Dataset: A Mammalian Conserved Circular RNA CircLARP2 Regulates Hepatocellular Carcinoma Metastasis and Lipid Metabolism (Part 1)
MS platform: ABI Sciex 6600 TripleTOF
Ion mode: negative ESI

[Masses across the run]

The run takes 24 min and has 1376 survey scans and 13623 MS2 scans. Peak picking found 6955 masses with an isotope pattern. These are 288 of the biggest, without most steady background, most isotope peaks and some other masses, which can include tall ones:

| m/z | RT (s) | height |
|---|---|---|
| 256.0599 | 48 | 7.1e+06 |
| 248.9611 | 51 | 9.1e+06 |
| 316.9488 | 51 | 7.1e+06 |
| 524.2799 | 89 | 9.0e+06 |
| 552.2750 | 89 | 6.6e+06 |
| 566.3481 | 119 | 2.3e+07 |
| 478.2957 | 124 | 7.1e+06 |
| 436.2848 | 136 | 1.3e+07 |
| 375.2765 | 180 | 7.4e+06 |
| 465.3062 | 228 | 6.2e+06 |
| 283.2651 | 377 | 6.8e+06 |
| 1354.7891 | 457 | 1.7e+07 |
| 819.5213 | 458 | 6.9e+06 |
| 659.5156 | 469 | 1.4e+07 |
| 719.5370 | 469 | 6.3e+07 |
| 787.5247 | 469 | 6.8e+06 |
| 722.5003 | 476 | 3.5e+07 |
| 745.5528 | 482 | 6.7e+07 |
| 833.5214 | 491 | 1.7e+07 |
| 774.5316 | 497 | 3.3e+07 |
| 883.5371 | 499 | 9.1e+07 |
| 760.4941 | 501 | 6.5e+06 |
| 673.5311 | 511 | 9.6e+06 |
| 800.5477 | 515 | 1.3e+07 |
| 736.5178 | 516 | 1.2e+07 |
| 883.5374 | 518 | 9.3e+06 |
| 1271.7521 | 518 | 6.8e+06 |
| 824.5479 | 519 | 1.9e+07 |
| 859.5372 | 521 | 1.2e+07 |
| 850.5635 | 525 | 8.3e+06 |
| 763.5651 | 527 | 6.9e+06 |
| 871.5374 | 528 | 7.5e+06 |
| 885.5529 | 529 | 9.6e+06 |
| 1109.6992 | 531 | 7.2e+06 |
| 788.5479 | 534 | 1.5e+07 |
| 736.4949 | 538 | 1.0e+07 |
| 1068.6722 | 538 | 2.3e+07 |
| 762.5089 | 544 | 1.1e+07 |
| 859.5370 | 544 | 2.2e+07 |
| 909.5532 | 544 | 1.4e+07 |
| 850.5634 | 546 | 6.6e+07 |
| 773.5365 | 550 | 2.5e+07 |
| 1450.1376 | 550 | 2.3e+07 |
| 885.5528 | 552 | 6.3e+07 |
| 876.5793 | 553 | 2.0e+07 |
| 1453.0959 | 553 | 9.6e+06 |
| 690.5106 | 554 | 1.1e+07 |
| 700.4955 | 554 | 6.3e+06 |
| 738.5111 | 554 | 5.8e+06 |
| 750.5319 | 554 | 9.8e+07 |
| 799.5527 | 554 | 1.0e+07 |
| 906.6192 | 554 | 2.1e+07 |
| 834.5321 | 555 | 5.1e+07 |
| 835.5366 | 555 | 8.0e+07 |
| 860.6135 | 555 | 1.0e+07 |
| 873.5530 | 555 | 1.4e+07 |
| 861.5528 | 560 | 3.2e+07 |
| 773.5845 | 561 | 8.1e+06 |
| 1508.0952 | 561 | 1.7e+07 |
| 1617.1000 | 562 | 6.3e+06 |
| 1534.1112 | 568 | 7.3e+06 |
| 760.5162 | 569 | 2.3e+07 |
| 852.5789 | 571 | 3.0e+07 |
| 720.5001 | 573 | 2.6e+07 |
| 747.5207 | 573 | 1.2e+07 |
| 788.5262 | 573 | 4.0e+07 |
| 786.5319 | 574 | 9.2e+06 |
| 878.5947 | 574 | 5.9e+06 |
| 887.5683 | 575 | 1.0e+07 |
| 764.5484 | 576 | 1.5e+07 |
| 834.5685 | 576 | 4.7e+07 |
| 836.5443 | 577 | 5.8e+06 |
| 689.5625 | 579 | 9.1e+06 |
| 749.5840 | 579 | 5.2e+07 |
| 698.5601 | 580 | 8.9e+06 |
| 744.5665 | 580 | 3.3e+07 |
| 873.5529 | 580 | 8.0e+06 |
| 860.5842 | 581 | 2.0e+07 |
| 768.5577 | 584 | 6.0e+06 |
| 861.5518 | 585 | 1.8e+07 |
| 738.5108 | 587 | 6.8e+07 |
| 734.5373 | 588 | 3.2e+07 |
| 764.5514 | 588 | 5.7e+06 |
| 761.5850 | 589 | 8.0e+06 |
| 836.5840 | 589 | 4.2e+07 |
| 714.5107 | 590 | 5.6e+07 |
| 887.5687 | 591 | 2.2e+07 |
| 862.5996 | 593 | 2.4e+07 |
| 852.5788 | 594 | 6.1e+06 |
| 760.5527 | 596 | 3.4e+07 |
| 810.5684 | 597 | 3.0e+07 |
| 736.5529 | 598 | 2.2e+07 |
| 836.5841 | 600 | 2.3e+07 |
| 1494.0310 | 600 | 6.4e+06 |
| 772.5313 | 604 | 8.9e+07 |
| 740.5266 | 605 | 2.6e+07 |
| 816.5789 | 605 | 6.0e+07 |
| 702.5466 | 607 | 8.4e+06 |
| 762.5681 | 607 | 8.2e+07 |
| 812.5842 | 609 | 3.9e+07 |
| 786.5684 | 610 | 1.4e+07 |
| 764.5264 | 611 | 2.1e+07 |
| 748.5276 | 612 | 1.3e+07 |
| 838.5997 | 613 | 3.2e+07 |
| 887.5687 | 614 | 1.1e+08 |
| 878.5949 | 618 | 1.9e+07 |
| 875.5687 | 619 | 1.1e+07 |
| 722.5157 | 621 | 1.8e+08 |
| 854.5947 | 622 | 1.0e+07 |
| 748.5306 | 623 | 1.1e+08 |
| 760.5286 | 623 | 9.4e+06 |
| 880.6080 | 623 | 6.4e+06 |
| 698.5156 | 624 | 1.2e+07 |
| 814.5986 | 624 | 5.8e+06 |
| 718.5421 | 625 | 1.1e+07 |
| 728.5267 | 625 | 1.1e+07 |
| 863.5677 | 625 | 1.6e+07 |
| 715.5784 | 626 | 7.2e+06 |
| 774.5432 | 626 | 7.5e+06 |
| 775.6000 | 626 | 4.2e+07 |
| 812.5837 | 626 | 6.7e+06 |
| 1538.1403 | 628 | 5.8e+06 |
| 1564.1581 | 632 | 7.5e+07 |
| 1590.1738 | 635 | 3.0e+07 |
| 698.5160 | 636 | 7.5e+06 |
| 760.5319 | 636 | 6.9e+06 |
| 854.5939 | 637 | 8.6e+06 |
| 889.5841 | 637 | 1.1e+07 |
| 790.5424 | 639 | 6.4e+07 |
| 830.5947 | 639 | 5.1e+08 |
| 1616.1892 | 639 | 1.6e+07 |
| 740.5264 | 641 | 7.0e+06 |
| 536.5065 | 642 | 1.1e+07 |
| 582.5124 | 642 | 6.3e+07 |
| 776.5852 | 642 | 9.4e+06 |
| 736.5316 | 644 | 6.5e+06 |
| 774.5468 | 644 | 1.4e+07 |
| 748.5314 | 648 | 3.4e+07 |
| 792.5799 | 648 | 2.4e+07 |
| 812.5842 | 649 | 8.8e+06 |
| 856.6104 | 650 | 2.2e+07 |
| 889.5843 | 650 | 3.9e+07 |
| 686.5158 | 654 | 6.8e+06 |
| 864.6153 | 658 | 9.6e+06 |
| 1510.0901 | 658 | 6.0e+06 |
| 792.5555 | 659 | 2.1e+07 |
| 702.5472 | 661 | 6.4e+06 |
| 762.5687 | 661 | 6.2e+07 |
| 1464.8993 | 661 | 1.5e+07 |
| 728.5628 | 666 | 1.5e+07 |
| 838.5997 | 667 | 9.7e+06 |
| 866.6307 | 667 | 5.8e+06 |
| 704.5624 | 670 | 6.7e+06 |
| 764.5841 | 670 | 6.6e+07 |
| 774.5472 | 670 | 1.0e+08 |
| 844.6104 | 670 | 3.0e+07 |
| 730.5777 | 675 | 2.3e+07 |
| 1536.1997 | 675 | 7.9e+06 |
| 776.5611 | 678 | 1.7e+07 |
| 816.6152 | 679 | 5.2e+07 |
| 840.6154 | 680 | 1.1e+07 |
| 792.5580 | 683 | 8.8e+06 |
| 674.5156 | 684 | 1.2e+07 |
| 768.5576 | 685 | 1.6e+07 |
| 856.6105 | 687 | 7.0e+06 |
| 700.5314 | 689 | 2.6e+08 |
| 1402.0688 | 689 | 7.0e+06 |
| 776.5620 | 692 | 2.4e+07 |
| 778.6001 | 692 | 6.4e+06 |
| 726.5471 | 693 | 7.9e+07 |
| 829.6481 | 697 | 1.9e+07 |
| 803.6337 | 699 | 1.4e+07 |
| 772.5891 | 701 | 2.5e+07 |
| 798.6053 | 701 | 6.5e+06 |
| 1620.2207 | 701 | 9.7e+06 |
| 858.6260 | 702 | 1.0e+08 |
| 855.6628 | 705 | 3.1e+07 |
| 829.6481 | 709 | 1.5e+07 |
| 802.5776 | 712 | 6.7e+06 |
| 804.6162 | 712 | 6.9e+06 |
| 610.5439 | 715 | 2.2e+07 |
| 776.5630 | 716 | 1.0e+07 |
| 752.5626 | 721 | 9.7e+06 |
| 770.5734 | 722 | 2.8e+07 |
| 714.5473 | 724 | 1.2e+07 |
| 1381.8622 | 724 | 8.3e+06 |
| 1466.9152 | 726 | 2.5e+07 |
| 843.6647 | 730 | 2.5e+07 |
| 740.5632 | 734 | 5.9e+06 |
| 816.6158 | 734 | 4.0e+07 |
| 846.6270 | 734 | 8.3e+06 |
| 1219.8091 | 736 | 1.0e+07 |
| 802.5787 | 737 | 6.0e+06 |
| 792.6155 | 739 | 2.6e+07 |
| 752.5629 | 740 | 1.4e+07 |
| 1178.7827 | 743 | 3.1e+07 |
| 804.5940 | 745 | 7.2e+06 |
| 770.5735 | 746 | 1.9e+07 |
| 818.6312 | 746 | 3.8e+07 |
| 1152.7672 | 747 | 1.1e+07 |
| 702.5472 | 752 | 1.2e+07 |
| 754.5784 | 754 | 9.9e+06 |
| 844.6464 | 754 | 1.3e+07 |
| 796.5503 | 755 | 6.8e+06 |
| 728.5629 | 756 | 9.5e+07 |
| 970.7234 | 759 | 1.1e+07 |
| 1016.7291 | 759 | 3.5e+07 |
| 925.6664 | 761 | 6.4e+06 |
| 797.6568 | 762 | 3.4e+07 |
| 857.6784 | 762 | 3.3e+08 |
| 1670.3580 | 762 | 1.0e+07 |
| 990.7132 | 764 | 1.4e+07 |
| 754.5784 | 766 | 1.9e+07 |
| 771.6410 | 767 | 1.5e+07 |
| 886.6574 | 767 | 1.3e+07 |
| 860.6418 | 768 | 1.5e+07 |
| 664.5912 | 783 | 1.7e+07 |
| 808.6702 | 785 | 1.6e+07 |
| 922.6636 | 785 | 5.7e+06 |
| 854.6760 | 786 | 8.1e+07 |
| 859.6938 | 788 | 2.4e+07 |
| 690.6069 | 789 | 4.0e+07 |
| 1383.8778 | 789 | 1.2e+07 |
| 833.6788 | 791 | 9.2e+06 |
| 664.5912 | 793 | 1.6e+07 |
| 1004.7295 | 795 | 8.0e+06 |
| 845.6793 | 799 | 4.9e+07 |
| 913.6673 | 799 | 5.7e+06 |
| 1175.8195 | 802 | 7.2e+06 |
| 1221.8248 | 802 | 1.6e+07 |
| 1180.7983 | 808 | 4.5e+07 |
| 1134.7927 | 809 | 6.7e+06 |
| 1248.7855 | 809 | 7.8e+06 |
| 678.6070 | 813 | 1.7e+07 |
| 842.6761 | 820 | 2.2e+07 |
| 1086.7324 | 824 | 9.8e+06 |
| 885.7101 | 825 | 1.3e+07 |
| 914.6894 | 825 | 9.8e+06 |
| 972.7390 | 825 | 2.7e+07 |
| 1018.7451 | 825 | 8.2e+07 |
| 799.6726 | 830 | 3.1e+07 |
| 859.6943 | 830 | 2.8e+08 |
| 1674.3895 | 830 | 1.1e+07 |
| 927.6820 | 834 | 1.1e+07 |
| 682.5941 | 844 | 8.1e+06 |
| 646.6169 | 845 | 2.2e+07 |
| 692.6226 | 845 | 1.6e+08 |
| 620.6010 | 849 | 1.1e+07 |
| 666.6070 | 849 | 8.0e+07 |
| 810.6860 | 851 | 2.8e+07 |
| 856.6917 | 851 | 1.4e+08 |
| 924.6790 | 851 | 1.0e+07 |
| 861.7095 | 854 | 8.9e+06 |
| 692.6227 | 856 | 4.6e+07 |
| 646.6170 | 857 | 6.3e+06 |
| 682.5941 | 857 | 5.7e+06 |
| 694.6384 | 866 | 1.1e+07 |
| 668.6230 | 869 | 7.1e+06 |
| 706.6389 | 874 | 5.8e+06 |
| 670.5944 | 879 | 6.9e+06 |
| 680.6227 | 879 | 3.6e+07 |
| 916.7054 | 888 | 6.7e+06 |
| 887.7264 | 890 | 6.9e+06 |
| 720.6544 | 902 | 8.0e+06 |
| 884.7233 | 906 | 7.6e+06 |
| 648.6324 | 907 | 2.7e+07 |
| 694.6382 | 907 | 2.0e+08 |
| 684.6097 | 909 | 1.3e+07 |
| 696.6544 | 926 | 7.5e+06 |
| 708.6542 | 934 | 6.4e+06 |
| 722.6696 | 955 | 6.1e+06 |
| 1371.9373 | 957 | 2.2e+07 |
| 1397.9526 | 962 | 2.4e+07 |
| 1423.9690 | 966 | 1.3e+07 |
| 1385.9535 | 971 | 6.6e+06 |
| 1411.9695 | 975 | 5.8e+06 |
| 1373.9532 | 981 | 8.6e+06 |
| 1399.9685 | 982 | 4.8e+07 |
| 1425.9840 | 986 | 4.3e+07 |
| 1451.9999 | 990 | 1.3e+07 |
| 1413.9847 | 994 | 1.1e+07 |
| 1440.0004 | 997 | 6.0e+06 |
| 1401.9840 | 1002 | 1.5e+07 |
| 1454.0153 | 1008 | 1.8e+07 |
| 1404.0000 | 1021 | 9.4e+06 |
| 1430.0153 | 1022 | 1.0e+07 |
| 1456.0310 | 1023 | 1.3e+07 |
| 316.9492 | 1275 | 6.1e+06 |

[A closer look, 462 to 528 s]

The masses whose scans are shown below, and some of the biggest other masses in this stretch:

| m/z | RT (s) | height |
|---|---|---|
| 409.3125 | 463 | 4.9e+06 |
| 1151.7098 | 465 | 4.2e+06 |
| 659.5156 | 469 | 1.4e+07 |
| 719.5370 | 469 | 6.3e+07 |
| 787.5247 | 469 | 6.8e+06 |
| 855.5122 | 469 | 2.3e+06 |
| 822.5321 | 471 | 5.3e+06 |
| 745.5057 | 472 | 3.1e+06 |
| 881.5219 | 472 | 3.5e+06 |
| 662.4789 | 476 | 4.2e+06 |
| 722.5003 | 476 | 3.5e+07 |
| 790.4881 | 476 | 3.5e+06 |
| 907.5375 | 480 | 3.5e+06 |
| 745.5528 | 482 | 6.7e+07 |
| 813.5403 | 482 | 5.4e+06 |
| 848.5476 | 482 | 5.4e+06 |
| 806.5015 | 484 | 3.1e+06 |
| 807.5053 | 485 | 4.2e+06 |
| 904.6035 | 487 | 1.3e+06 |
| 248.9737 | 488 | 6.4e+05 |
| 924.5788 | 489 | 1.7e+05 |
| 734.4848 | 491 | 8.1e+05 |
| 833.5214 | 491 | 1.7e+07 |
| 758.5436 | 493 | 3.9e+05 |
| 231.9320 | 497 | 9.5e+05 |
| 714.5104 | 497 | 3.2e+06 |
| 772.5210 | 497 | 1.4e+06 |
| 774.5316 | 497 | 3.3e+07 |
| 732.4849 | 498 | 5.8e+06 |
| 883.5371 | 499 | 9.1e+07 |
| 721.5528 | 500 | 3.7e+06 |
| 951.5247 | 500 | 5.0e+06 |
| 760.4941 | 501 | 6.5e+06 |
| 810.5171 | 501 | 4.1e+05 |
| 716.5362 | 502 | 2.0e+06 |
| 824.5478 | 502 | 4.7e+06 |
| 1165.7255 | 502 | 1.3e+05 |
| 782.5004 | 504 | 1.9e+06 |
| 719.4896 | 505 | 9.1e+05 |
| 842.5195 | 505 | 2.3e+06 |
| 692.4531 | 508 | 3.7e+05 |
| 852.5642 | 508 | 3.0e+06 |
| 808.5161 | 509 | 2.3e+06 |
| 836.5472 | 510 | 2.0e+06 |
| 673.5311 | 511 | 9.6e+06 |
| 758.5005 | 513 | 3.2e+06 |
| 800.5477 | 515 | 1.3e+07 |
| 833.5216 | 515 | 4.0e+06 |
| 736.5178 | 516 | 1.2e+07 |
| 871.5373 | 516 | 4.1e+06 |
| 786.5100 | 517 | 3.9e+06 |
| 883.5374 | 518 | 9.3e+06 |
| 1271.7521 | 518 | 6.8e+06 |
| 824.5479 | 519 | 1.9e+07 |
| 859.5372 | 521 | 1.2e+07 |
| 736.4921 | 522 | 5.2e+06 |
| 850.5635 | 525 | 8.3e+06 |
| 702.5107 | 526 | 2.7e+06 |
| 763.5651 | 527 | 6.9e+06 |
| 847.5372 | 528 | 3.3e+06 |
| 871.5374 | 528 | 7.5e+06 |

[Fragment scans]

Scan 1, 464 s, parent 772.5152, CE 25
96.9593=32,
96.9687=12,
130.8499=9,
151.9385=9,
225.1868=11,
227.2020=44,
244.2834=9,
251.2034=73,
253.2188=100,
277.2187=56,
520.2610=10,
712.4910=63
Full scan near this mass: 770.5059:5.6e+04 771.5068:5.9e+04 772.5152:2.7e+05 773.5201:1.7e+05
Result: Fragments are those of a phosphatidylcholine. Mass fits PC 32:3, C40H74NO8P, as [M+HCOO]-.
Peak formulas, by exact mass: 225.1868 C14H25O2- | 227.2020 C14H27O2- | 251.2034 C16H27O2- | 253.2188 C16H29O2- | 277.2187 C18H29O2-

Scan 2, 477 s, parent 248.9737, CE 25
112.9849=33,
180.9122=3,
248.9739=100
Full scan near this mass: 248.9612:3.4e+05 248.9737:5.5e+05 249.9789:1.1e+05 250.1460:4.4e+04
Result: Reads as inorganic or metal-containing ion. This scan alone may not settle the call. (p = 0.78)

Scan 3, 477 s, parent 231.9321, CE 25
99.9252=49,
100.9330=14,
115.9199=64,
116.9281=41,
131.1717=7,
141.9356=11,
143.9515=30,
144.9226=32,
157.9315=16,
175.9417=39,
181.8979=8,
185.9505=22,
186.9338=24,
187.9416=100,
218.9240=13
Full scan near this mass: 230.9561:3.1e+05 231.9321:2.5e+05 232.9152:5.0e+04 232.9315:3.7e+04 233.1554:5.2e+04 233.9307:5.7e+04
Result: Reads as inorganic or metal-containing ion. (p = 0.80)

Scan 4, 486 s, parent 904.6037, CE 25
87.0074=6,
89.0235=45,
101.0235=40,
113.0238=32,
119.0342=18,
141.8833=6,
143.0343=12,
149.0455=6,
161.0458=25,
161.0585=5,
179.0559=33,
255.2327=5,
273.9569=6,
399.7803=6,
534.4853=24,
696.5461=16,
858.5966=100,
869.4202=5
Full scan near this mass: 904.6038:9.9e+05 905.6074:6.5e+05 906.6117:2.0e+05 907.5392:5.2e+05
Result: Composition C47H86NO15-; not identified further. (p = 0.93).
Peak formulas, by exact mass: 113.0238 C5H5O3- | 149.0455 C5H9O5- | 161.0458 C6H9O5- | 179.0559 C6H11O6- | 696.5461 C40H74NO8- | 858.5966 C46H84NO13- (CH2O2 lost)

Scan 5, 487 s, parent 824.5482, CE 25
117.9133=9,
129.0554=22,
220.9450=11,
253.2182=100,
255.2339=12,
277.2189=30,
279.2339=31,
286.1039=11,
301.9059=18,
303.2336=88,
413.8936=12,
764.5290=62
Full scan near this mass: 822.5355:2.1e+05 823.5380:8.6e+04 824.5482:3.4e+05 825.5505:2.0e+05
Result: Lipid: PC 36:5 (C44H78NO8P, [M+HCOO]-).
Peak formulas, by exact mass: 129.0554 C6H9O3- | 253.2182 C16H29O2- | 255.2339 C16H31O2- | 277.2189 C18H29O2- | 279.2339 C18H31O2- | 303.2336 C20H31O2-

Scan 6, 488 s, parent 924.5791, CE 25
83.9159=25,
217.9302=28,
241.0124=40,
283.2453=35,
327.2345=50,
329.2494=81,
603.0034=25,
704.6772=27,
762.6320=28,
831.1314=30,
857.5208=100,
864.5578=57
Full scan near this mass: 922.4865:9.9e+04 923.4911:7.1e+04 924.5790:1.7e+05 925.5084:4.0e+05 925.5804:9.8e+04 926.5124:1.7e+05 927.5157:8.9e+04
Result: Fragments are those of a phosphatidylcholine. Mass fits PC 22:5_22:6, C52H82NO8P, as [M+HCOO]-.
Peak formulas, by exact mass: 241.0124 C6H10O8P- | 327.2345 C22H31O2- | 329.2494 C22H33O2- | 864.5578 C51H79NO8P- (C2H4O2 lost)

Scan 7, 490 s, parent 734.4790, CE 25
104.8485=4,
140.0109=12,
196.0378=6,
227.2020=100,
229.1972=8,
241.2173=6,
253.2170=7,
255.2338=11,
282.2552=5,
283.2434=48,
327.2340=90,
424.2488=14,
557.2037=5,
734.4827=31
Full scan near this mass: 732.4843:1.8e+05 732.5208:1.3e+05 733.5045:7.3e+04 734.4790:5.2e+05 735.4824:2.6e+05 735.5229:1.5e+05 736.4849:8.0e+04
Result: PE 14:0_22:6, C41H70NO8P, [M-H]-; phosphatidylethanolamine by its class-specific fragments.
Peak formulas, by exact mass: 196.0378 C5H11NO5P- | 227.2020 C14H27O2- | 229.1972 C17H25- | 241.2173 C15H29O2- | 255.2338 C16H31O2- | 283.2434 C21H31- | 327.2340 C22H31O2- | 424.2488 C19H39NO7P- | 734.4827 C41H69NO8P- (precursor)

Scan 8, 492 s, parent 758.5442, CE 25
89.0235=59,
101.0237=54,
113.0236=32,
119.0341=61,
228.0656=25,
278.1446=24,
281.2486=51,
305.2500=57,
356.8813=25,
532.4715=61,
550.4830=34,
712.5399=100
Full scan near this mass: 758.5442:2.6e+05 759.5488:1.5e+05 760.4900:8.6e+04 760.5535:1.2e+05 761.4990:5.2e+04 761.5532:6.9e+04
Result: Composition C41H76NO11-; not identified further. (p = 0.97).
Peak formulas, by exact mass: 228.0656 C10H12O6-• | 281.2486 C18H33O2- | 305.2500 C20H33O2- | 712.5399 C40H74NO9- (CH2O2 lost)

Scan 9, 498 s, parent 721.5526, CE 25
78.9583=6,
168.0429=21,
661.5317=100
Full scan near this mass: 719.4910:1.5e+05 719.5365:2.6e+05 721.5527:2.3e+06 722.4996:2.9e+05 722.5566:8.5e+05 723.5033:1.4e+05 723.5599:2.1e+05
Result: Lipid SM 32:0;O2 (C37H77N2O6P, [M+HCOO]-); chains and positions are not fixed. (p = 0.96).
Peak formulas, by exact mass: 168.0429 C4H11NO4P- | 661.5317 C36H74N2O6P- (C2H4O2 lost)

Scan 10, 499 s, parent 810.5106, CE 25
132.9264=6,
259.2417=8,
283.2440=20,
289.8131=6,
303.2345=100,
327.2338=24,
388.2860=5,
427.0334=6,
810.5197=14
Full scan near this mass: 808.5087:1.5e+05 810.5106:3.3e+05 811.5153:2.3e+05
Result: C47H73NO8P-; most likely C47H74NO8P as [M-H]-. No structure assigned. (p = 0.96).
Peak formulas, by exact mass: 283.2440 C21H31- | 303.2345 C20H31O2- | 327.2338 C22H31O2- | 388.2860 C24H38NO3- | 810.5197 C47H73NO8P- (precursor)

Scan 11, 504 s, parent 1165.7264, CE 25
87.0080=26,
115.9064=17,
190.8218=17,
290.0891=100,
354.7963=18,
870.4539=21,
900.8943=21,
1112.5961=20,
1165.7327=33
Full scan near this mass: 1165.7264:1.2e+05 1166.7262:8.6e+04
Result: Best ion formula, uncertain: C58H105N2O21-.

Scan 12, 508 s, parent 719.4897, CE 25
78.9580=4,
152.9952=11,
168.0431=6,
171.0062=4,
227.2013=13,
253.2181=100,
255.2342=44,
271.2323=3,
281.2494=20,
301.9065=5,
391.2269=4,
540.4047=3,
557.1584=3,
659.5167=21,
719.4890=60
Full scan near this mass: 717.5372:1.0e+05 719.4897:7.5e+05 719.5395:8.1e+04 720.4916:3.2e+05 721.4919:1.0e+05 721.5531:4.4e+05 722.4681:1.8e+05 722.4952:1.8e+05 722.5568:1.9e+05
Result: Level 3: PG 16:0_16:1 | C38H73O10P | [M-H]-.
Peak formulas, by exact mass: 253.2181 C16H29O2- | 255.2342 C16H31O2- | 281.2494 C18H33O2- | 391.2269 C19H36O6P- | 719.4890 C38H72O10P- (precursor)

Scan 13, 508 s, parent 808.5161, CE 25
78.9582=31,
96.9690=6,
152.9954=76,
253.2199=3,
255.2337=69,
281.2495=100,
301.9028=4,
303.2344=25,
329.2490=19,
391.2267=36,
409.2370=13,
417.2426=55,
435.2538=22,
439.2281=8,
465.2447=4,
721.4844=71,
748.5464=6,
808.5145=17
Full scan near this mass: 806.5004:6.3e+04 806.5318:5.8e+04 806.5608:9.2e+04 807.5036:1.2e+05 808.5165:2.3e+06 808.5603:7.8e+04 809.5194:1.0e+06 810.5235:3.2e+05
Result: Fragments are those of a phosphatidylserine. Mass fits PS 38:5, C44H76NO10P, as [M-H]-.
Peak formulas, by exact mass: 96.9690 H2O4P- | 152.9954 C3H6O5P- | 255.2337 C16H31O2- | 281.2495 C18H33O2- | 303.2344 C20H31O2- | 329.2490 C22H33O2- | 391.2267 C19H36O6P- | 409.2370 C19H38O7P- | 417.2426 C21H38O6P- | 435.2538 C21H40O7P- | 721.4844 C41H70O8P- (C3H5NO2 lost) | 808.5145 C44H75NO10P- (precursor)

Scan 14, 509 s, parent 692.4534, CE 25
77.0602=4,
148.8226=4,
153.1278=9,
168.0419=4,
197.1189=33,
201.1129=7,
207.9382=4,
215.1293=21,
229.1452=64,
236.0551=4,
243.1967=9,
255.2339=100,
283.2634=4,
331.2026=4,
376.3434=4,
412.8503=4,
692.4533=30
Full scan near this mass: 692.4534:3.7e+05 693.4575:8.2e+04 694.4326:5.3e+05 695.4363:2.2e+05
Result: Best ion formula, uncertain: C35H67NO10P-. (p = 0.72). Likely class: Glycerophospholipids.
Peak formulas, by exact mass: 197.1189 C11H17O3- | 201.1129 C10H17O4- | 215.1293 C11H19O4- | 229.1452 C12H21O4- | 243.1967 C14H27O3- | 255.2339 C16H31O2- | 376.3434 C21H46NO4- | 692.4533 C35H67NO10P- (precursor)

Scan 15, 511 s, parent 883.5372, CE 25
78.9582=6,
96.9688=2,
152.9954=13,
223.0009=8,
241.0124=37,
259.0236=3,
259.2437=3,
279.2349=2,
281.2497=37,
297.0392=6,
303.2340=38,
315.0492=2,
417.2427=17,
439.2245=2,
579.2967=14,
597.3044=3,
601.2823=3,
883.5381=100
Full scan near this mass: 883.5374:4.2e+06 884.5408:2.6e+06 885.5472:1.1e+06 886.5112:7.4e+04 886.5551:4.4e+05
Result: Lipid: PI 18:1_20:4 (C47H81O13P, [M-H]-).
Peak formulas, by exact mass: 152.9954 C3H6O5P- | 241.0124 C6H10O8P- | 259.0236 C6H12O9P- | 259.2437 C19H31- | 281.2497 C18H33O2- | 297.0392 C9H14O9P- | 303.2340 C20H31O2- | 315.0492 C9H16O10P- | 417.2427 C21H38O6P- | 579.2967 C27H48O11P- | 883.5381 C47H80O13P- (precursor)

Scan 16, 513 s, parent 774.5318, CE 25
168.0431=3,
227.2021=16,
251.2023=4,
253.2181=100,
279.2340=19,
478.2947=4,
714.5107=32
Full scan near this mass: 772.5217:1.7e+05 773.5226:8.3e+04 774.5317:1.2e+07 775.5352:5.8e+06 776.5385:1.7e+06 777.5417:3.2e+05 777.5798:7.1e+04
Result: The fragments point to phosphatidylcholine: PC 16:1_16:1, C40H76NO8P, [M+HCOO]-.
Peak formulas, by exact mass: 227.2021 C14H27O2- | 251.2023 C16H27O2- | 253.2181 C16H29O2- | 279.2340 C18H31O2- | 714.5107 C39H73NO8P- (C2H4O2 lost)

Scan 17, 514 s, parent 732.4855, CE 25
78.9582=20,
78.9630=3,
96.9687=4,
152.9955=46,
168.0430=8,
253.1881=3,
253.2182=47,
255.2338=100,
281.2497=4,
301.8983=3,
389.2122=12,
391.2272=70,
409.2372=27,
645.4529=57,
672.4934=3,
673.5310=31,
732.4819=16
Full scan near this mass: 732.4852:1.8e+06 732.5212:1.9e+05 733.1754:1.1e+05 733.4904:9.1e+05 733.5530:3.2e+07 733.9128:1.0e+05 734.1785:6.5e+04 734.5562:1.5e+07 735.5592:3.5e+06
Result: The fragments point to phosphatidylserine: PS 16:0_16:1, C38H72NO10P, [M-H]-.
Peak formulas, by exact mass: 152.9955 C3H6O5P- | 168.0430 C4H11NO4P- | 253.2182 C16H29O2- | 255.2338 C16H31O2- | 389.2122 C19H34O6P- | 391.2272 C19H36O6P- | 409.2372 C19H38O7P- | 645.4529 C35H66O8P- (C3H5NO2 lost) | 732.4819 C38H71NO10P- (precursor)

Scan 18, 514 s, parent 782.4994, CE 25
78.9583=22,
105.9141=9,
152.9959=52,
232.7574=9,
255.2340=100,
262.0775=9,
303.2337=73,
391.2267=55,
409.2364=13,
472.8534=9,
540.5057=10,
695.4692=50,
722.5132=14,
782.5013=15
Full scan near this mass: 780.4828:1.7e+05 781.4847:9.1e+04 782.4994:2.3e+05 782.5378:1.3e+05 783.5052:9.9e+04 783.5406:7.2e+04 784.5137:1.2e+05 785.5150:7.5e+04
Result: [M-H]- of PS 16:0_20:4, C42H74NO10P (rule-based lipid annotation).
Peak formulas, by exact mass: 152.9959 C3H6O5P- | 255.2340 C16H31O2- | 303.2337 C20H31O2- | 391.2267 C19H36O6P- | 409.2364 C19H38O7P- | 695.4692 C39H68O8P- (C3H5NO2 lost) | 782.5013 C42H73NO10P- (precursor)

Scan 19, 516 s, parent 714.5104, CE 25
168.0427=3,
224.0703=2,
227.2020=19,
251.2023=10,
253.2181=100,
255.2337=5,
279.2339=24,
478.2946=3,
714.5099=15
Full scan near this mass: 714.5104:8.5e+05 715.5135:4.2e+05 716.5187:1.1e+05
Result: Appears at about the same time as scan 16, which has this ion among its fragments, so it may be a piece formed before the scan. Without that clue: Composition C39H73NO8P-; not identified further. (p = 1.00).
Peak formulas, by exact mass: 227.2020 C14H27O2- | 251.2023 C16H27O2- | 253.2181 C16H29O2- | 255.2337 C16H31O2- | 279.2339 C18H31O2- | 714.5099 C39H73NO8P- (precursor)

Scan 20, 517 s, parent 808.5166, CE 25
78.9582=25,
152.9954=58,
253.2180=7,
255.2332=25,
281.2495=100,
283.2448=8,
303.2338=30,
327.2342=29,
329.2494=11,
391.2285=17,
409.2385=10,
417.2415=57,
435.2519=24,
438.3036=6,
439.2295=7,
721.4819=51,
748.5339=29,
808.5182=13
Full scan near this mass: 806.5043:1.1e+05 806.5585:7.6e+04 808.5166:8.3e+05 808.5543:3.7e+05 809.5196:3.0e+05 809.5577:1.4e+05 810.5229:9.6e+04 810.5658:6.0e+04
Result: Lipid: PS 38:5 (C44H76NO10P, [M-H]-).
Peak formulas, by exact mass: 152.9954 C3H6O5P- | 253.2180 C16H29O2- | 255.2332 C16H31O2- | 281.2495 C18H33O2- | 283.2448 C21H31- | 303.2338 C20H31O2- | 327.2342 C22H31O2- | 329.2494 C22H33O2- | 391.2285 C26H31O3- | 409.2385 C19H38O7P- | 417.2415 C21H38O6P- | 435.2519 C21H40O7P- | 438.3036 C28H40NO3- | 439.2295 C30H31O3- | 721.4819 C41H70O8P- (C3H5NO2 lost) | 808.5182 C44H75NO10P- (precursor)

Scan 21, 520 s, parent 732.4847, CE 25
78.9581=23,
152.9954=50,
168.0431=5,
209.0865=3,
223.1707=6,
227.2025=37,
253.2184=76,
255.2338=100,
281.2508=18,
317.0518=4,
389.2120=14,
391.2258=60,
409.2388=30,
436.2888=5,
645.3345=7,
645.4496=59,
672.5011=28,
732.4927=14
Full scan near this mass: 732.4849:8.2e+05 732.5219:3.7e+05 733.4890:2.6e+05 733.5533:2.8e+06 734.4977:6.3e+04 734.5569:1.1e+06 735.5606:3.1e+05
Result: Fragments are those of a phosphatidylserine. Mass fits PS 16:0_16:1, C38H72NO10P, as [M-H]-.
Peak formulas, by exact mass: 152.9954 C3H6O5P- | 168.0431 C4H11NO4P- | 223.1707 C14H23O2- | 227.2025 C14H27O2- | 253.2184 C16H29O2- | 255.2338 C16H31O2- | 389.2120 C19H34O6P- | 391.2258 C19H36O6P- | 409.2388 C22H36NO4P-• | 732.4927 C38H71NO10P- (precursor)

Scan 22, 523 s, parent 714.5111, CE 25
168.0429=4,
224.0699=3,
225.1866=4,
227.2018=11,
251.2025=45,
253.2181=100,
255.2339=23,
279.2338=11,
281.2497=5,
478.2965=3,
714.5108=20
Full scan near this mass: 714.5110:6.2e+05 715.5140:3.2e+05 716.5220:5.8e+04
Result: Elutes with scan 16, which has this ion among its fragments, so it may be a piece broken off in the ion source. Without that clue: Composition C39H73NO8P-; not identified further. (p = 1.00). Likely class: Glycerophospholipids.
Peak formulas, by exact mass: 168.0429 C4H11NO4P- | 225.1866 C14H25O2- | 227.2018 C14H27O2- | 251.2025 C16H27O2- | 253.2181 C16H29O2- | 255.2339 C16H31O2- | 279.2338 C18H31O2- | 281.2497 C18H33O2- | 714.5108 C39H73NO8P- (precursor)

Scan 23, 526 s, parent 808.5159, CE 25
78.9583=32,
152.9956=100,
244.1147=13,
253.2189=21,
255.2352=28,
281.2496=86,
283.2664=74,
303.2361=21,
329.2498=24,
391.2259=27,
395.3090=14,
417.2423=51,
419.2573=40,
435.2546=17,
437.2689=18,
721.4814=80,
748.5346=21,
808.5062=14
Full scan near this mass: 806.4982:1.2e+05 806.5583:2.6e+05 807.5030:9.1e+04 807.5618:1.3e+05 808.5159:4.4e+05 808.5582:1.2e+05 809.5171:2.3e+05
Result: phosphatidylserine; PS 16:0_22:5; C44H76NO10P; [M-H]-.
Peak formulas, by exact mass: 152.9956 C3H6O5P- | 244.1147 C18H14N- | 253.2189 C16H29O2- | 281.2496 C18H33O2- | 329.2498 C22H33O2- | 391.2259 C19H36O6P- | 417.2423 C21H38O6P- | 419.2573 C21H40O6P- | 435.2546 C28H35O4- | 437.2689 C21H42O7P-

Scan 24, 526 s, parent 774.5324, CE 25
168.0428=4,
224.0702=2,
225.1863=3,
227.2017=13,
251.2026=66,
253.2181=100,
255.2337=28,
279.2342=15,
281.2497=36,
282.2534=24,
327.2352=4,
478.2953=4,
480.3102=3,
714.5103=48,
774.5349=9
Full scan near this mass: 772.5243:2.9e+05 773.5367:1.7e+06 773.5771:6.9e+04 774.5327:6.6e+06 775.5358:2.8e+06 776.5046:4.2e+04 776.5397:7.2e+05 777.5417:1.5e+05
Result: phosphatidylcholine; PC 16:1_16:1; C40H76NO8P; [M+HCOO]-.
Peak formulas, by exact mass: 227.2017 C14H27O2- | 251.2026 C16H27O2- | 253.2181 C16H29O2- | 255.2337 C16H31O2- | 279.2342 C18H31O2- | 281.2497 C18H33O2- | 714.5103 C39H73NO8P- (C2H4O2 lost) | 774.5349 C41H77NO10P- (precursor)

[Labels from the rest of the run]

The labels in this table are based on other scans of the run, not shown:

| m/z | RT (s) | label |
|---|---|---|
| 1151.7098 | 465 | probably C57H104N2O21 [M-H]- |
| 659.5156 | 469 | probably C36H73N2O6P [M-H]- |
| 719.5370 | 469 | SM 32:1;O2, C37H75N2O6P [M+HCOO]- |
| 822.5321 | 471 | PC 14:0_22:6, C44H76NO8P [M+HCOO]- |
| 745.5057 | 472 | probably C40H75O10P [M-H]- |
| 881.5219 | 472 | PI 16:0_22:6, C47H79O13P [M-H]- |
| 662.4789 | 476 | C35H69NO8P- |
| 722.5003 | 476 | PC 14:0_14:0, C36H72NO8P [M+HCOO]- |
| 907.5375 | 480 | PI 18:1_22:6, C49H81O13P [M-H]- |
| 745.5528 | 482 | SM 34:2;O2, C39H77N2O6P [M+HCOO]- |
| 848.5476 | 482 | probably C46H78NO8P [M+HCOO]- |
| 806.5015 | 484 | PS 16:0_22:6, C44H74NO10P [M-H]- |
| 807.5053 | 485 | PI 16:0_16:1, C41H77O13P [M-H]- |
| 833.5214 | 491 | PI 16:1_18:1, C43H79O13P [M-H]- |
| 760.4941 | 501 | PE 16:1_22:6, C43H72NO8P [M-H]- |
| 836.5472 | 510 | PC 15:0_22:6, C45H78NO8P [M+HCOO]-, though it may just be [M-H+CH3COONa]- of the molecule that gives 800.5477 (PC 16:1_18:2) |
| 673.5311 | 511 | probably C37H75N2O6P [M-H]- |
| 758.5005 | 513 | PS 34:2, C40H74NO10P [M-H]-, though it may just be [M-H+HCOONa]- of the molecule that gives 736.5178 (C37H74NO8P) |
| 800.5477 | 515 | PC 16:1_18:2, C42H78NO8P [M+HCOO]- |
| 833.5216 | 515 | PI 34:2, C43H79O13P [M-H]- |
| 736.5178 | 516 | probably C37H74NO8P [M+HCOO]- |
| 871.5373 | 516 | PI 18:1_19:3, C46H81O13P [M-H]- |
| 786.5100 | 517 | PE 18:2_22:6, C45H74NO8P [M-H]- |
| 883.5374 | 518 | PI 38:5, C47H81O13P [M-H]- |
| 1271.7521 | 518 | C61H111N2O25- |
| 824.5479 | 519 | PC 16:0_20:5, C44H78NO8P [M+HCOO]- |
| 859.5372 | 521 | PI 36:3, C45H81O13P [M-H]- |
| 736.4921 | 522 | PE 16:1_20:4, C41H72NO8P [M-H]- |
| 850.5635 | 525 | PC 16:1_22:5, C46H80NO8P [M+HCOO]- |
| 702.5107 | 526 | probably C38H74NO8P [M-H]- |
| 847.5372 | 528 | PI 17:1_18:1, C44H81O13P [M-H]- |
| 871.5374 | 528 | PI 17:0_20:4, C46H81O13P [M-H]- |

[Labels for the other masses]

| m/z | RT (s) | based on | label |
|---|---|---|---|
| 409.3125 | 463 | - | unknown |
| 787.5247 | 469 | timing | probably [M+HCOO+HCOONa]- of the molecule that gives 719.5370 (SM 32:1;O2) |
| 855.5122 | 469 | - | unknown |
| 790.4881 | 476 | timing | probably [M+HCOO+HCOONa]- of the molecule that gives 722.5003 (PC 14:0_14:0) |
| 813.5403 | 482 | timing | probably [M+HCOO+HCOONa]- of the molecule that gives 745.5528 (SM 34:2;O2) |
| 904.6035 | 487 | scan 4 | C47H86NO15- |
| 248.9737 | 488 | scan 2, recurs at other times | probably an inorganic or metal-containing ion (perhaps background, or a peak's tail) |
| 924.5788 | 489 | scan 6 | PC 22:5_22:6, C52H82NO8P [M+HCOO]- |
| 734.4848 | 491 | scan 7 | PE 14:0_22:6, C41H70NO8P [M-H]- |
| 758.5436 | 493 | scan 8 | C41H76NO11- |
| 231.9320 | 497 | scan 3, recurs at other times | probably an inorganic or metal-containing ion (perhaps background, or a peak's tail) |
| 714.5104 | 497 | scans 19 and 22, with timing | C39H73NO8P-, probably an in-source fragment of the molecule that gives 774.5316 (PC 16:1_16:1) |
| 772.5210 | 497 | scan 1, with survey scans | probably an isotope peak of 771.5209, and not the ion that its scan alone suggests |
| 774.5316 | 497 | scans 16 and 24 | PC 16:1_16:1, C40H76NO8P [M+HCOO]- |
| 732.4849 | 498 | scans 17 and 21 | PS 16:0_16:1, C38H72NO10P [M-H]- |
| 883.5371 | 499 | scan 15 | PI 18:1_20:4, C47H81O13P [M-H]- |
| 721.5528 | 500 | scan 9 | SM 32:0;O2, C37H77N2O6P [M+HCOO]- |
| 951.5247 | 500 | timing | probably [M-H+HCOONa]- of the molecule that gives 883.5371 (PI 18:1_20:4) |
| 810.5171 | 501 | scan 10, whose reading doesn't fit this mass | unknown |
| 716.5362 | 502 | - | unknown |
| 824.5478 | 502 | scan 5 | PC 36:5, C44H78NO8P [M+HCOO]- |
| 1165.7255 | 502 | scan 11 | tentatively C58H105N2O21- |
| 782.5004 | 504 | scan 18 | PS 16:0_20:4, C42H74NO10P [M-H]- |
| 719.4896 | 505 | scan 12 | PG 16:0_16:1 or its isomer BMP, C38H73O10P [M-H]- |
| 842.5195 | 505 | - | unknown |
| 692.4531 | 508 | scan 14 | tentatively C35H67NO10P- |
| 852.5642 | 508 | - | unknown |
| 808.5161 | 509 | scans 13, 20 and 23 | PS 38:5, C44H76NO10P [M-H]- |
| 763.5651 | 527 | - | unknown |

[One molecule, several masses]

- At 469 s, 2 masses probably come from one molecule, SM 32:1;O2 (C37H75N2O6P): 719.5370 [M+HCOO]- and 787.5247 [M+HCOO+HCOONa]-.
- At 476 s, 2 masses probably come from one molecule, PC 14:0_14:0 (C36H72NO8P): 722.5003 [M+HCOO]- and 790.4881 [M+HCOO+HCOONa]-.
- At 482 s, 2 masses probably come from one molecule, SM 34:2;O2 (C39H77N2O6P): 745.5528 [M+HCOO]- and 813.5403 [M+HCOO+HCOONa]-.
- At 497 s, 2 masses probably come from one molecule, PC 16:1_16:1 (C40H76NO8P): 774.5316 [M+HCOO]- and 714.5104 fragment.
- At 499 s, 2 masses probably come from one molecule, PI 18:1_20:4 (C47H81O13P): 883.5371 [M-H]- and 951.5247 [M-H+HCOONa]-.